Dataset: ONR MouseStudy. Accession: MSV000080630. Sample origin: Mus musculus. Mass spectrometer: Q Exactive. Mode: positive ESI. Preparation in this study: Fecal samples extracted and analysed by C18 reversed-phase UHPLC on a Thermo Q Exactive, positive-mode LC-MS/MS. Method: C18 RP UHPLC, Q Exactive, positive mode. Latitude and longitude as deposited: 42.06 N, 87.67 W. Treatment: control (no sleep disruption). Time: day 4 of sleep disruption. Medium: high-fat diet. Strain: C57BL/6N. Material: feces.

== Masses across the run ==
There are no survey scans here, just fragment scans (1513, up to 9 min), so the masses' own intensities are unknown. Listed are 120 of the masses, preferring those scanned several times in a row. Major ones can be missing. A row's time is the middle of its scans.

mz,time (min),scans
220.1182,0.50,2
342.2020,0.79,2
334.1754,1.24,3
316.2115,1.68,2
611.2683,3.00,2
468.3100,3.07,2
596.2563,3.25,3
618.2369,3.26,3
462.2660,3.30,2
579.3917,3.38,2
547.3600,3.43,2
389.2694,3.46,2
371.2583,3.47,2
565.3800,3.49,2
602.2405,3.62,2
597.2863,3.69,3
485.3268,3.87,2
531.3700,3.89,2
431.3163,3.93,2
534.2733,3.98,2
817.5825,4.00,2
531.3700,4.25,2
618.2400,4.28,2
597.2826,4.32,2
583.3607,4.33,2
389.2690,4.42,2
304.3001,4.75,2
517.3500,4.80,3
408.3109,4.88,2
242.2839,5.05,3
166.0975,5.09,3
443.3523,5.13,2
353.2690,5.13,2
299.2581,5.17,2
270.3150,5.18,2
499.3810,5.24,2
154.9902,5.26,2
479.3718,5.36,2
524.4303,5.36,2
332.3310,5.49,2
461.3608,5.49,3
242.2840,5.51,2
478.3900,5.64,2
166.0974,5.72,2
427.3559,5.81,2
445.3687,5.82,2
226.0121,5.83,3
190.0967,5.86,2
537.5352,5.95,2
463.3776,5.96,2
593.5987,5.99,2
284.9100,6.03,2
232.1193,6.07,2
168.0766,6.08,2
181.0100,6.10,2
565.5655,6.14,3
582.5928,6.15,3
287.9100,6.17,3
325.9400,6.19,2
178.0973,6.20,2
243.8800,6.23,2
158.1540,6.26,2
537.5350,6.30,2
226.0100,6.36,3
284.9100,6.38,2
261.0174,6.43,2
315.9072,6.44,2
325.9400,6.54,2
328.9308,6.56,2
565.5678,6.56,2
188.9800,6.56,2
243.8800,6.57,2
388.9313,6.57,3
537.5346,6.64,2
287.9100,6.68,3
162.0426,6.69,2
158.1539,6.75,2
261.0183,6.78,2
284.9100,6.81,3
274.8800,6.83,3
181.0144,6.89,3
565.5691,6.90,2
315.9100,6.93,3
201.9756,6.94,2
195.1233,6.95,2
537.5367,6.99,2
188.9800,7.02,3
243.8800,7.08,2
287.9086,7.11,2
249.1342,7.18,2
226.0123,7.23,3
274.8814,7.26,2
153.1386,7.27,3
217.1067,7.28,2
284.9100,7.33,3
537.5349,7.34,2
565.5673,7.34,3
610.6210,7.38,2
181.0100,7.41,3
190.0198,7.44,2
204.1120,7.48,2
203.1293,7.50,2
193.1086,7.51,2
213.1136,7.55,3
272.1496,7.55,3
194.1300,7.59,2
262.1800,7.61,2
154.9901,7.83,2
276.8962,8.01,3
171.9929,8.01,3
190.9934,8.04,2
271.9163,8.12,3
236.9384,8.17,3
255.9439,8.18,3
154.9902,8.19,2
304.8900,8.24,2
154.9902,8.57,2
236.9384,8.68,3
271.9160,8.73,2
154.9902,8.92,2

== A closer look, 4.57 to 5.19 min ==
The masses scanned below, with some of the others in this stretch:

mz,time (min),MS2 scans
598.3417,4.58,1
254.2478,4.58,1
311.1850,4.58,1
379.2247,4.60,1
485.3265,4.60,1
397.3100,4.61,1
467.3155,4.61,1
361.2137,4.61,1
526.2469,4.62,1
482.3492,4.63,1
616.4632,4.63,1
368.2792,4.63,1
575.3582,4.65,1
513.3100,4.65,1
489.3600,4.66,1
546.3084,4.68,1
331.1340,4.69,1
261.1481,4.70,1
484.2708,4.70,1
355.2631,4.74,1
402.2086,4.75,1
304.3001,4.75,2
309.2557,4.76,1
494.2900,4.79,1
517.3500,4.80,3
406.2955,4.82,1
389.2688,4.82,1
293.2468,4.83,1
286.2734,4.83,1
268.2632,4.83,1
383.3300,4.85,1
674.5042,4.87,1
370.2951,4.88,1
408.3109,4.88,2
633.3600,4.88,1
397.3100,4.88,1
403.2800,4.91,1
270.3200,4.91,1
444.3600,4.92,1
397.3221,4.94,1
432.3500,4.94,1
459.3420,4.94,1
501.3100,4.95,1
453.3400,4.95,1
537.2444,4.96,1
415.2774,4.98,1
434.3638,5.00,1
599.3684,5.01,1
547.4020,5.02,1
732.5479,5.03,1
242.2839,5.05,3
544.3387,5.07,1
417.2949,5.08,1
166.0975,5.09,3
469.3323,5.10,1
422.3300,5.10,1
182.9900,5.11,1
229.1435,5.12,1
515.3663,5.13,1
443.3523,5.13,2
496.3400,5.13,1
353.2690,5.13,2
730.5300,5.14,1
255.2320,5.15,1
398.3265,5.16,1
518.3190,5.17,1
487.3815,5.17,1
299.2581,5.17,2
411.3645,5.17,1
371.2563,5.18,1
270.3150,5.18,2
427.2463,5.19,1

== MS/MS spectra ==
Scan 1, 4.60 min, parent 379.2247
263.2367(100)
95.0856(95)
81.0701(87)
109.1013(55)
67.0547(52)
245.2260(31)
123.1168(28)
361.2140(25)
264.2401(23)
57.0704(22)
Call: Ion C18H36O6P+, likely [M+H]+ of C18H35O6P; structure open. Another ion of the same compound would help confirm this. Estimated probability 0.82.
Peaks:
m/z 361.2140 C18H34O5P+ (H2O lost)
m/z 123.1168 C9H15+
m/z 109.1013 C8H13+
m/z 95.0856 C7H11+
m/z 81.0701 C6H9+
m/z 67.0547 C5H7+
m/z 57.0704 C4H9+

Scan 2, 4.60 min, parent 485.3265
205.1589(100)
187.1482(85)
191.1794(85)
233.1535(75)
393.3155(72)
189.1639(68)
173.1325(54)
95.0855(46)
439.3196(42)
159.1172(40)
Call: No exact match. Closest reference: arjunic acid, CC1(C)CCC2(C(=O)O)CCC3(C)C(=CCC4C5(C)CC(O)C(O)C(C)(C)C5CCC43C)C2C1O ([M+H-H2O]+ 471.3469), shifted by +13.9793 (+O -H2). Ion formula C30H45O5+. Treat the relationship as a lead only.
Peaks:
m/z 439.3196 C29H43O3+ (CH2O2 lost)
m/z 205.1589 C14H21O+
m/z 191.1794 C14H23+
m/z 189.1639 C14H21+
m/z 187.1482 C14H19+
m/z 173.1325 C13H17+
m/z 159.1172 C12H15+
m/z 95.0855 C7H11+

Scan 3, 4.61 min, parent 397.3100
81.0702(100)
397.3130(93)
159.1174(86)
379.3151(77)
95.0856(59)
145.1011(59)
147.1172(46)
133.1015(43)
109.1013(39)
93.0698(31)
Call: Composition C27H41O2+; not identified further. Estimated probability 1.00. Likely class: Steroids and steroid derivatives.
Peaks:
m/z 397.3130 C27H41O2+ precursor
m/z 159.1174 C12H15+
m/z 147.1172 C11H15+
m/z 145.1011 C11H13+
m/z 133.1015 C10H13+
m/z 109.1013 C8H13+
m/z 95.0856 C7H11+
m/z 93.0698 C7H9+
m/z 81.0702 C6H9+
Ranked candidates:
3beta,7alpha-Dihydroxy-5-cholestenoate, CC(CCCC(C)C1CCC2C3C(O)C=C4CC(O)CCC4(C)C3CCC12C)C(=O)O as [M+H-2H2O]+: 0.22
CC(CCCC(C)C1CCC2C3C=CC4=CC(O)CCC4(C)C3CCC12C)C(=O)O as [M+H-H2O]+: 0.04
3beta,4beta-dihydroxycholest-5-en-26-oate, CC(CCCC(C)C1CCC2C3CC=C4C(O)C(O)CCC4(C)C3CCC12C)C(=O)O as [M+H-2H2O]+: 0.04
not listed: 0.70

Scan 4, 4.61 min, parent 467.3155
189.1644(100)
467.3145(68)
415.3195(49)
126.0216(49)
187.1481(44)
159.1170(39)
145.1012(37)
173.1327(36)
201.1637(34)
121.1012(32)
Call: Composition C30H43O4+; not identified further. Another ion of the same compound would help confirm this. Estimated probability 0.94.
Peaks:
m/z 467.3145 C30H43O4+ precursor
m/z 201.1637 C15H21+
m/z 189.1644 C14H21+
m/z 187.1481 C14H19+
m/z 173.1327 C13H17+
m/z 159.1170 C12H15+
m/z 145.1012 C11H13+
m/z 121.1012 C9H13+

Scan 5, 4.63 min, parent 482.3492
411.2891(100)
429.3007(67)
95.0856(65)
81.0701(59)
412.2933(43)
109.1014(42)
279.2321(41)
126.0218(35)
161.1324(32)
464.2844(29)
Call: Ion C27H48NO6+, likely [M+NH4]+ of C27H44O6; structure open. Estimated probability 0.96. Likely class: Steroids and steroid derivatives.
Peaks:
m/z 429.3007 C27H41O4+ (2 H2O + NH3 lost)
m/z 411.2891 C27H39O3+
m/z 279.2321 C18H31O2+
m/z 161.1324 C12H17+
m/z 109.1014 C8H13+
m/z 95.0856 C7H11+
m/z 81.0701 C6H9+
Ranked candidates for C27H44O6 [M+NH4]+:
CC(CC=CC(CO)C(=O)O)C1CCC2C3C(O)CC4CC(O)CCC4(C)C3CC(O)C12C: 0.14
not listed: 0.86

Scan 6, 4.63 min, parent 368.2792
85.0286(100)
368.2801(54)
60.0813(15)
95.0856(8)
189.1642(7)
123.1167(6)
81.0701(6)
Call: Composition C21H38NO4+; not identified further. Estimated probability 1.00. Likely class: Fatty Acyls.
Peaks:
m/z 368.2801 C21H38NO4+ precursor
m/z 189.1642 C14H21+
m/z 123.1167 C9H15+
m/z 95.0856 C7H11+
m/z 85.0286 C4H5O2+
m/z 81.0701 C6H9+
m/z 60.0813 C3H10N+

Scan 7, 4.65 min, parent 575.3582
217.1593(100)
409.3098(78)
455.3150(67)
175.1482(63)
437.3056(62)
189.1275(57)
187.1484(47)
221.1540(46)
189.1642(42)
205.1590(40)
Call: Ion C33H51O8+, likely [M+H]+ of C33H50O8; structure open. Estimated probability 0.92.
Peaks:
m/z 455.3150 C29H43O4+
m/z 437.3056 C29H41O3+
m/z 409.3098 C28H41O2+
m/z 221.1540 C14H21O2+
m/z 217.1593 C15H21O+
m/z 205.1590 C14H21O+
m/z 189.1642 C14H21+
m/z 189.1275 C13H17O+
m/z 187.1484 C14H19+
m/z 175.1482 C13H19+

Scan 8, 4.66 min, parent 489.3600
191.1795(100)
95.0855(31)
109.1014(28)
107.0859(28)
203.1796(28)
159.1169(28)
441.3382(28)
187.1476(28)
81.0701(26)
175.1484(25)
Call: Ion C30H49O5+, likely [M+H]+ of C30H48O5; structure open. Estimated probability 0.83. Likely class: Prenol lipids.
Peaks:
m/z 441.3382 C29H45O3+ (CH4O2 lost)
m/z 203.1796 C15H23+
m/z 191.1795 C14H23+
m/z 187.1476 C14H19+
m/z 175.1484 C13H19+
m/z 159.1169 C12H15+
m/z 109.1014 C8H13+
m/z 107.0859 C8H11+
m/z 95.0855 C7H11+
m/z 81.0701 C6H9+

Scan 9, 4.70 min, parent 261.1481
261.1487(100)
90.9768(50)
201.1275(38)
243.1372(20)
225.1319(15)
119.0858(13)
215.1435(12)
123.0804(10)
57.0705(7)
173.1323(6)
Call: Ion C16H21O3+, likely [M+H]+ of C16H20O3; structure open. Estimated probability 0.75.
Peaks:
m/z 261.1487 C16H21O3+ precursor
m/z 243.1372 C16H19O2+ (H2O lost)
m/z 215.1435 C15H19O+ (CH2O2 lost)
m/z 201.1275 C14H17O+ (C2H4O2 lost)
m/z 173.1323 C13H17+ (C3H4O3 lost)
m/z 123.0804 C8H11O+
m/z 119.0858 C9H11+
m/z 57.0705 C4H9+

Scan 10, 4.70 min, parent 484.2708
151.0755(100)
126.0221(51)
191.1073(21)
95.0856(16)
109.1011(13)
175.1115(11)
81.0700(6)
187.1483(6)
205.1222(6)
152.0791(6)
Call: Ion C25H42NO6S+, likely [M+H]+ of C25H41NO6S; structure open. Estimated probability 0.94. Likely class: Prenol lipids.
Peaks:
m/z 205.1222 C13H17O2+
m/z 191.1073 C12H15O2+
m/z 187.1483 C14H19+
m/z 175.1115 C12H15O+
m/z 151.0755 C9H11O2+
m/z 126.0221 C2H8NO3S+
m/z 109.1011 C8H13+
m/z 95.0856 C7H11+
m/z 81.0700 C6H9+
Ranked candidates for C25H41NO6S [M+H]+:
Cc1c(O)cc2c(c1C)OC(C)(CCCC(C)CCCC(C)C(=O)NCCS(=O)(=O)O)CC2 (in silico): 0.20
not listed: 0.80

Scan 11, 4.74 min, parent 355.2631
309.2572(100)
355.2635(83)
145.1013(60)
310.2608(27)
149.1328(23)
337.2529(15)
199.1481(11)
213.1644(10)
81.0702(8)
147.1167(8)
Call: Composition C24H35O2+; not identified further. Estimated probability 1.00. Likely class: Steroids and steroid derivatives. Possibly formed in the source.
Peaks:
m/z 355.2635 C24H35O2+ precursor
m/z 337.2529 C24H33O+ (H2O lost)
m/z 309.2572 C23H33+ (CH2O2 lost)
m/z 213.1644 C16H21+
m/z 199.1481 C15H19+
m/z 149.1328 C11H17+
m/z 147.1167 C11H15+
m/z 145.1013 C11H13+
m/z 81.0702 C6H9+

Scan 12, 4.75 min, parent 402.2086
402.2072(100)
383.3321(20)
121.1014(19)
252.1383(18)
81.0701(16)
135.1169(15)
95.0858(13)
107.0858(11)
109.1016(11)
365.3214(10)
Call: Low-mass fragments fit 135.1169 C10H15+, 121.1014 C9H13+, 109.1016 C8H13+, 107.0858 C8H11+, 95.0858 C7H11+, 81.0701 C6H9+.

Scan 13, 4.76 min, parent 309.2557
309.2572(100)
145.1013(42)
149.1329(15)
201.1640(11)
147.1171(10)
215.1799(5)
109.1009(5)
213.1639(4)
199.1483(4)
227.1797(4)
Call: Composition C21H34Na+; not identified further. Another ion of the same compound would help confirm this. Estimated probability 0.95.
Peaks:
m/z 309.2572 C21H34Na+ precursor
m/z 215.1799 C16H23+ (C5H11Na lost)
m/z 201.1640 C15H21+
m/z 149.1329 C11H17+
m/z 147.1171 C11H15+
m/z 145.1013 C11H13+
m/z 109.1009 C8H13+

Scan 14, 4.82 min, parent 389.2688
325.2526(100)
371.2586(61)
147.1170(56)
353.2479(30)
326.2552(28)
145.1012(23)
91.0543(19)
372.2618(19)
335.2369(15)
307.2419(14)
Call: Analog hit: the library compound | CC(C=CC(=O)O)C1CCC2C3CCC4CC(O)CCC4(C)C3CC(O)C12C | [M+H-H2O]+ | delta +15.9949 | +O. That gives C24H37O4+. The formula is firmer than the structure.
Peaks:
m/z 371.2586 C24H35O3+ (H2O lost)
m/z 353.2479 C24H33O2+ (2 H2O lost)
m/z 335.2369 C24H31O+ (3 H2O lost)
m/z 325.2526 C23H33O+ (CH2O2 + H2O lost)
m/z 147.1170 C11H15+
m/z 145.1012 C11H13+

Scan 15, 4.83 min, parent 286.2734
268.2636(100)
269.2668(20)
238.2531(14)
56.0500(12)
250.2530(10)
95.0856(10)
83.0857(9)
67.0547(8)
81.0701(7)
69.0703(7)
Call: Ion C17H36NO2+, likely [M+H]+ of C17H35NO2; structure open. Estimated probability 0.95.
Peaks:
m/z 268.2636 C17H34NO+ (H2O lost)
m/z 250.2530 C17H32N+ (2 H2O lost)
m/z 238.2531 C16H32N+ (CH4O2 lost)
m/z 95.0856 C7H11+
m/z 83.0857 C6H11+
m/z 81.0701 C6H9+
m/z 69.0703 C5H9+
m/z 67.0547 C5H7+
m/z 56.0500 C3H6N+

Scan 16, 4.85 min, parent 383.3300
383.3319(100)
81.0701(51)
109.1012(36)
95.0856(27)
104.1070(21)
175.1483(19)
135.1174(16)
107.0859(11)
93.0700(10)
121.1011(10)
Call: Composition C27H43O+; not identified further. Estimated probability 0.98. Likely class: Steroids and steroid derivatives.
Peaks:
m/z 383.3319 C27H43O+ precursor
m/z 175.1483 C13H19+
m/z 135.1174 C10H15+
m/z 121.1011 C9H13+
m/z 109.1012 C8H13+
m/z 107.0859 C8H11+
m/z 95.0856 C7H11+
m/z 93.0700 C7H9+
m/z 81.0701 C6H9+
Ranked candidates for C27H42O [M+H]+:
CC(C=CC1CC1C)C1CCC2C3CCC4=CC(O)CCC4(C)C3CCC12C: 0.10
C=C(CCC(=O)C(C)C)C1CCC2C3CC=C4CCCCC4(C)C3CCC12C: 0.05
CC(C=CC=C(C)C1CCC2C3CCC4CCCCC4(C)C3CCC12C)=CO: 0.05
CC(O)C1CCC2C3CC=C4CC(C5CC5)(C5CC5)CCC4(C)C3CCC12C: 0.03
not listed: 0.77

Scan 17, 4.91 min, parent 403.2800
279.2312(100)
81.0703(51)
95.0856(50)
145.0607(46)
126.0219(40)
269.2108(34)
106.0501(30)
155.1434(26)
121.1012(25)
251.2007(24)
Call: Formula candidates: C20H39N2O6+, score 0.86. The first would be C20H38N2O6 as [M+H]+. Assuming C20H39N2O6+: assigned product ions: 279.2312 C18H31O2+, 269.2108 C16H29O3+, 251.2007 C16H27O2+, 155.1434 C10H19O+, 145.0607 C5H9N2O3+, 121.1012 C9H13+, 106.0501 C3H8NO3+, 95.0856 C7H11+, 81.0703 C6H9+.

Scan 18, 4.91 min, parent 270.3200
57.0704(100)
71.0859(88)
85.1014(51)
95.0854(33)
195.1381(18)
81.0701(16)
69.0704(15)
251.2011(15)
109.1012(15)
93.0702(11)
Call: Low-mass fragments fit 69.0704 C5H9+, 57.0704 C4H9+.

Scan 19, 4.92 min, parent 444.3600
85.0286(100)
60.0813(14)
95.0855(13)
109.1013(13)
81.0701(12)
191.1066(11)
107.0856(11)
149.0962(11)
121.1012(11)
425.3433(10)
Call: Formula candidates: C27H46N3O2+, score 0.58. The first would be C27H45N3O2 as [M+H]+. Assuming C27H46N3O2+: assigned product ions: 191.1066 C12H15O2+, 149.0962 C10H13O+, 121.1012 C9H13+, 109.1013 C8H13+, 107.0856 C8H11+, 95.0855 C7H11+, 85.0286 C4H5O2+, 81.0701 C6H9+, 60.0813 C3H10N+.

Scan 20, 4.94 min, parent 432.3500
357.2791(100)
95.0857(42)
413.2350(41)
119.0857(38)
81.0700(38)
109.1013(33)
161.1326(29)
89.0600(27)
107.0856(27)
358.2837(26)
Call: Ion C27H46NO3+, likely [M+NH4]+ of C27H42O3; structure open. A better scan would help confirm this. Estimated probability 0.76.
Peaks:
m/z 357.2791 C24H37O2+ (C3H9NO lost)
m/z 161.1326 C12H17+
m/z 119.0857 C9H11+
m/z 109.1013 C8H13+
m/z 107.0856 C8H11+
m/z 95.0857 C7H11+
m/z 81.0700 C6H9+

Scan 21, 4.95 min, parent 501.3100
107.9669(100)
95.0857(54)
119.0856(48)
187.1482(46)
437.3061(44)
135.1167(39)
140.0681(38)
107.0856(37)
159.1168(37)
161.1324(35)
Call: Low-mass fragments fit 161.1324 C12H17+, 159.1168 C12H15+, 135.1167 C10H15+, 119.0856 C9H11+, 107.0856 C8H11+, 95.0857 C7H11+.

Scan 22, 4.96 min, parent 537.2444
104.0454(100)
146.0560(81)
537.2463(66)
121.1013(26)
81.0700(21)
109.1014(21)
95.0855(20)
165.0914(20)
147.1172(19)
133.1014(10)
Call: Low-mass fragments fit 147.1172 C11H15+, 133.1014 C10H13+, 121.1013 C9H13+, 109.1014 C8H13+, 95.0855 C7H11+, 81.0700 C6H9+.

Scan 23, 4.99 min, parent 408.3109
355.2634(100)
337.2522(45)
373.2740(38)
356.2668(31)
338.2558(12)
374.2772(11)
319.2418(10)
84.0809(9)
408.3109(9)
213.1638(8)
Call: Composition C24H42NO4+; not identified further. Estimated probability 1.00. Likely class: Steroids and steroid derivatives.
Peaks:
m/z 408.3109 C24H42NO4+ precursor
m/z 373.2740 C24H37O3+ (H2O + NH3 lost)
m/z 355.2634 C24H35O2+ (2 H2O + NH3 lost)
m/z 337.2522 C24H33O+
m/z 319.2418 C24H31+
m/z 213.1638 C16H21+

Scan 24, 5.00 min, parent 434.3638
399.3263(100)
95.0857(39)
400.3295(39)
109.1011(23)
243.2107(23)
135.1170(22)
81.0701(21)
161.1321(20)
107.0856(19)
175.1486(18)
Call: Composition C27H48NO3+; not identified further. Estimated probability 1.00. Likely class: Steroids and steroid derivatives.
Peaks:
m/z 399.3263 C27H43O2+ (H2O + NH3 lost)
m/z 243.2107 C18H27+
m/z 175.1486 C13H19+
m/z 161.1321 C12H17+
m/z 135.1170 C10H15+
m/z 109.1011 C8H13+
m/z 107.0856 C8H11+
m/z 95.0857 C7H11+
m/z 81.0701 C6H9+

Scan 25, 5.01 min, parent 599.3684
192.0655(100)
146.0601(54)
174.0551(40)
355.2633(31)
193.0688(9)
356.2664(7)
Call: Ion C34H51N2O7+, likely [M+NH4]+ of C34H47NO7; structure open. Estimated probability 0.98. Likely class: Steroids and steroid derivatives.
Peaks:
m/z 355.2633 C24H35O2+
m/z 192.0655 C10H10NO3+
m/z 174.0551 C10H8NO2+
m/z 146.0601 C9H8NO+
Ranked candidates for C34H47NO7 [M+NH4]+:
CC(CCC(=O)O)C1CCC2C3C(O)CC4CC(OC(=O)CC5C(=O)Nc6ccccc65)CCC4(C)C3CC(O)C12C (in silico): 0.15
not listed: 0.85

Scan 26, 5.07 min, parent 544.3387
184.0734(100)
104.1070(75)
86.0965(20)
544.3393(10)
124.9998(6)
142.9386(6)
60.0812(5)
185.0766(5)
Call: LPC 20:4, C28H50NO7P, [M+H]+; lysophosphatidylcholine by its class-specific fragments.
Peaks:
m/z 544.3393 C28H51NO7P+ precursor
m/z 184.0734 C5H15NO4P+
m/z 124.9998 C2H6O4P+
m/z 104.1070 C5H14NO+
m/z 86.0965 C5H12N+
m/z 60.0812 C3H10N+

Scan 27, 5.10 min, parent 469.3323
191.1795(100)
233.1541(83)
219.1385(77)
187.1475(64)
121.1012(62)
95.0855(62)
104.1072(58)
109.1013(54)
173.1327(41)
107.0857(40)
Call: Composition C30H45O4+; not identified further. Estimated probability 1.00. Likely class: Prenol lipids.
Peaks:
m/z 233.1541 C15H21O2+
m/z 219.1385 C14H19O2+
m/z 191.1795 C14H23+
m/z 187.1475 C14H19+
m/z 173.1327 C13H17+
m/z 121.1012 C9H13+
m/z 109.1013 C8H13+
m/z 107.0857 C8H11+
m/z 95.0855 C7H11+

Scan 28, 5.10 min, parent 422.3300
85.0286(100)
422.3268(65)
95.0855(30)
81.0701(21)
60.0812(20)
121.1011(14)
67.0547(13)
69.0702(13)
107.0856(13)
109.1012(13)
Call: Composition C25H44NO4+; not identified further. Estimated probability 1.00. Likely class: Fatty Acyls.
Peaks:
m/z 422.3268 C25H44NO4+ precursor
m/z 121.1011 C9H13+
m/z 109.1012 C8H13+
m/z 107.0856 C8H11+
m/z 95.0855 C7H11+
m/z 85.0286 C4H5O2+
m/z 81.0701 C6H9+
m/z 69.0702 C5H9+
m/z 67.0547 C5H7+
m/z 60.0812 C3H10N+

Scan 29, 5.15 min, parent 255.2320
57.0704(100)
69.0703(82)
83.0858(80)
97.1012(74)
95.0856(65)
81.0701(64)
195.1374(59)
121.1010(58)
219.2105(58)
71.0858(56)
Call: Composition C16H31O2+; not identified further. Estimated probability 1.00. Likely class: Fatty Acyls.
Peaks:
m/z 219.2105 C16H27+ (2 H2O lost)
m/z 121.1010 C9H13+
m/z 97.1012 C7H13+
m/z 95.0856 C7H11+
m/z 83.0858 C6H11+
m/z 81.0701 C6H9+
m/z 71.0858 C5H11+
m/z 69.0703 C5H9+
m/z 57.0704 C4H9+

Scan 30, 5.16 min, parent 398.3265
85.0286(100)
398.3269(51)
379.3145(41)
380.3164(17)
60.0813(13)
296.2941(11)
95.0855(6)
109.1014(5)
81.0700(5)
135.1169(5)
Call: Lipid: CAR 16:1 (C23H43NO4, [M+H]+). Double-bond position and branching are not determined.
Peaks:
m/z 398.3269 C23H44NO4+ precursor
m/z 296.2941 C19H38NO+
m/z 135.1169 C10H15+
m/z 109.1014 C8H13+
m/z 95.0855 C7H11+
m/z 85.0286 C4H5O2+
m/z 81.0700 C6H9+
m/z 60.0813 C3H10N+

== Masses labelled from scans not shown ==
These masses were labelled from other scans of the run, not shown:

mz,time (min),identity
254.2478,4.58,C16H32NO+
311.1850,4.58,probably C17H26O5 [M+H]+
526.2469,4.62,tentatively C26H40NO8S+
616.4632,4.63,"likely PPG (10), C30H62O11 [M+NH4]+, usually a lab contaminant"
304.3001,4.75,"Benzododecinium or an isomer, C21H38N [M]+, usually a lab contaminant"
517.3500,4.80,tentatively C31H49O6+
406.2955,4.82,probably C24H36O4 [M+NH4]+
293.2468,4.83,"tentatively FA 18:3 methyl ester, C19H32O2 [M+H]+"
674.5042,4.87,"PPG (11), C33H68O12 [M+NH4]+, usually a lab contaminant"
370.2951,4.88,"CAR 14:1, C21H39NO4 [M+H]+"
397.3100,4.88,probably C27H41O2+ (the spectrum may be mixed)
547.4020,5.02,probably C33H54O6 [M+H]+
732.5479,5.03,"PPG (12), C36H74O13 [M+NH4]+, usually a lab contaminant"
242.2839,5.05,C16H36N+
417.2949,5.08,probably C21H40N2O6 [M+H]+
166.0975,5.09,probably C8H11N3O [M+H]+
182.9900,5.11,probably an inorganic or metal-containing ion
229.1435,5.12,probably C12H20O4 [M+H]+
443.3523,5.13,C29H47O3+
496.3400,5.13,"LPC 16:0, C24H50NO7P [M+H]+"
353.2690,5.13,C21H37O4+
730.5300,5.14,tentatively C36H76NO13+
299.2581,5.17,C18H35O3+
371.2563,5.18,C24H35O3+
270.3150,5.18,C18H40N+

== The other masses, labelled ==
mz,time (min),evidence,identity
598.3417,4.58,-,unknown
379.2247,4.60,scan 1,probably C18H35O6P [M+H]+
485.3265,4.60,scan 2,C30H45O5+
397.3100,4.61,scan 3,C27H41O2+
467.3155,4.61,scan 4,probably C30H43O4+
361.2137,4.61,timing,probably [M+H-H2O]+ of the molecule that gives 379.2247 (C18H35O6P)
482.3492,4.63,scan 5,probably C27H44O6 [M+NH4]+
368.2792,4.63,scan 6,C21H38NO4+
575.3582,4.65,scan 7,probably C33H50O8 [M+H]+
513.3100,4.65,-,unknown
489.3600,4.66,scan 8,probably C30H48O5 [M+H]+
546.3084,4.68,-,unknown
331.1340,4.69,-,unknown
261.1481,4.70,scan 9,probably C16H20O3 [M+H]+
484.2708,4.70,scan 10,probably C25H41NO6S [M+H]+
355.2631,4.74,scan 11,C24H35O2+
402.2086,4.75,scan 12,unknown
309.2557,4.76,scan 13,probably C21H34Na+
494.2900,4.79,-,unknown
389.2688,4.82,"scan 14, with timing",probably [M+H]+ of the molecule that gives 406.2955 (C24H36O4)
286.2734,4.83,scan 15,probably C17H35NO2 [M+H]+
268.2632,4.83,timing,probably [M+H-H2O]+ of the molecule that gives 286.2734 (C17H35NO2)
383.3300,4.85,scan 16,C27H43O+
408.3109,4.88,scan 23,C24H42NO4+
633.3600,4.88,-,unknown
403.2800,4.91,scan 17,unknown
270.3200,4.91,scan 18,unknown
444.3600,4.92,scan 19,unknown
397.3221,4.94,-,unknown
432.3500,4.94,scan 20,probably C27H42O3 [M+NH4]+
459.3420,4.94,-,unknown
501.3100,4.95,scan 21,unknown
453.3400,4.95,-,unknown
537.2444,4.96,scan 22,unknown
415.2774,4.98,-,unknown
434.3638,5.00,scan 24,C27H48NO3+
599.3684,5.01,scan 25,probably C34H47NO7 [M+NH4]+
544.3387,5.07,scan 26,"LPC 20:4, C28H50NO7P [M+H]+"
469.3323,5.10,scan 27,C30H45O4+
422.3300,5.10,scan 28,C25H44NO4+
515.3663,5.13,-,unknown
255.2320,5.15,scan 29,C16H31O2+
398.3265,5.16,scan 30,"CAR 16:1, C23H43NO4 [M+H]+"
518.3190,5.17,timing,probably [M+Na]+ of the molecule that gives 496.3400 (LPC 16:0)
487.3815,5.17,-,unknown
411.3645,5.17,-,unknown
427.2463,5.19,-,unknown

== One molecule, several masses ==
- At 4.60 min, 2 masses probably come from one molecule, C18H35O6P: 379.2247 [M+H]+ and 361.2137 [M+H-H2O]+.
- At 4.82 min, 2 masses probably come from one molecule, C24H36O4: 406.2955 [M+NH4]+ and 389.2688 [M+H]+.
- At 4.83 min, 2 masses probably come from one molecule, C17H35NO2: 286.2734 [M+H]+ and 268.2632 [M+H-H2O]+.
- At 5.13 min, 2 masses probably come from one molecule, LPC 16:0 (C24H50NO7P): 496.3400 [M+H]+ and 518.3190 [M+Na]+.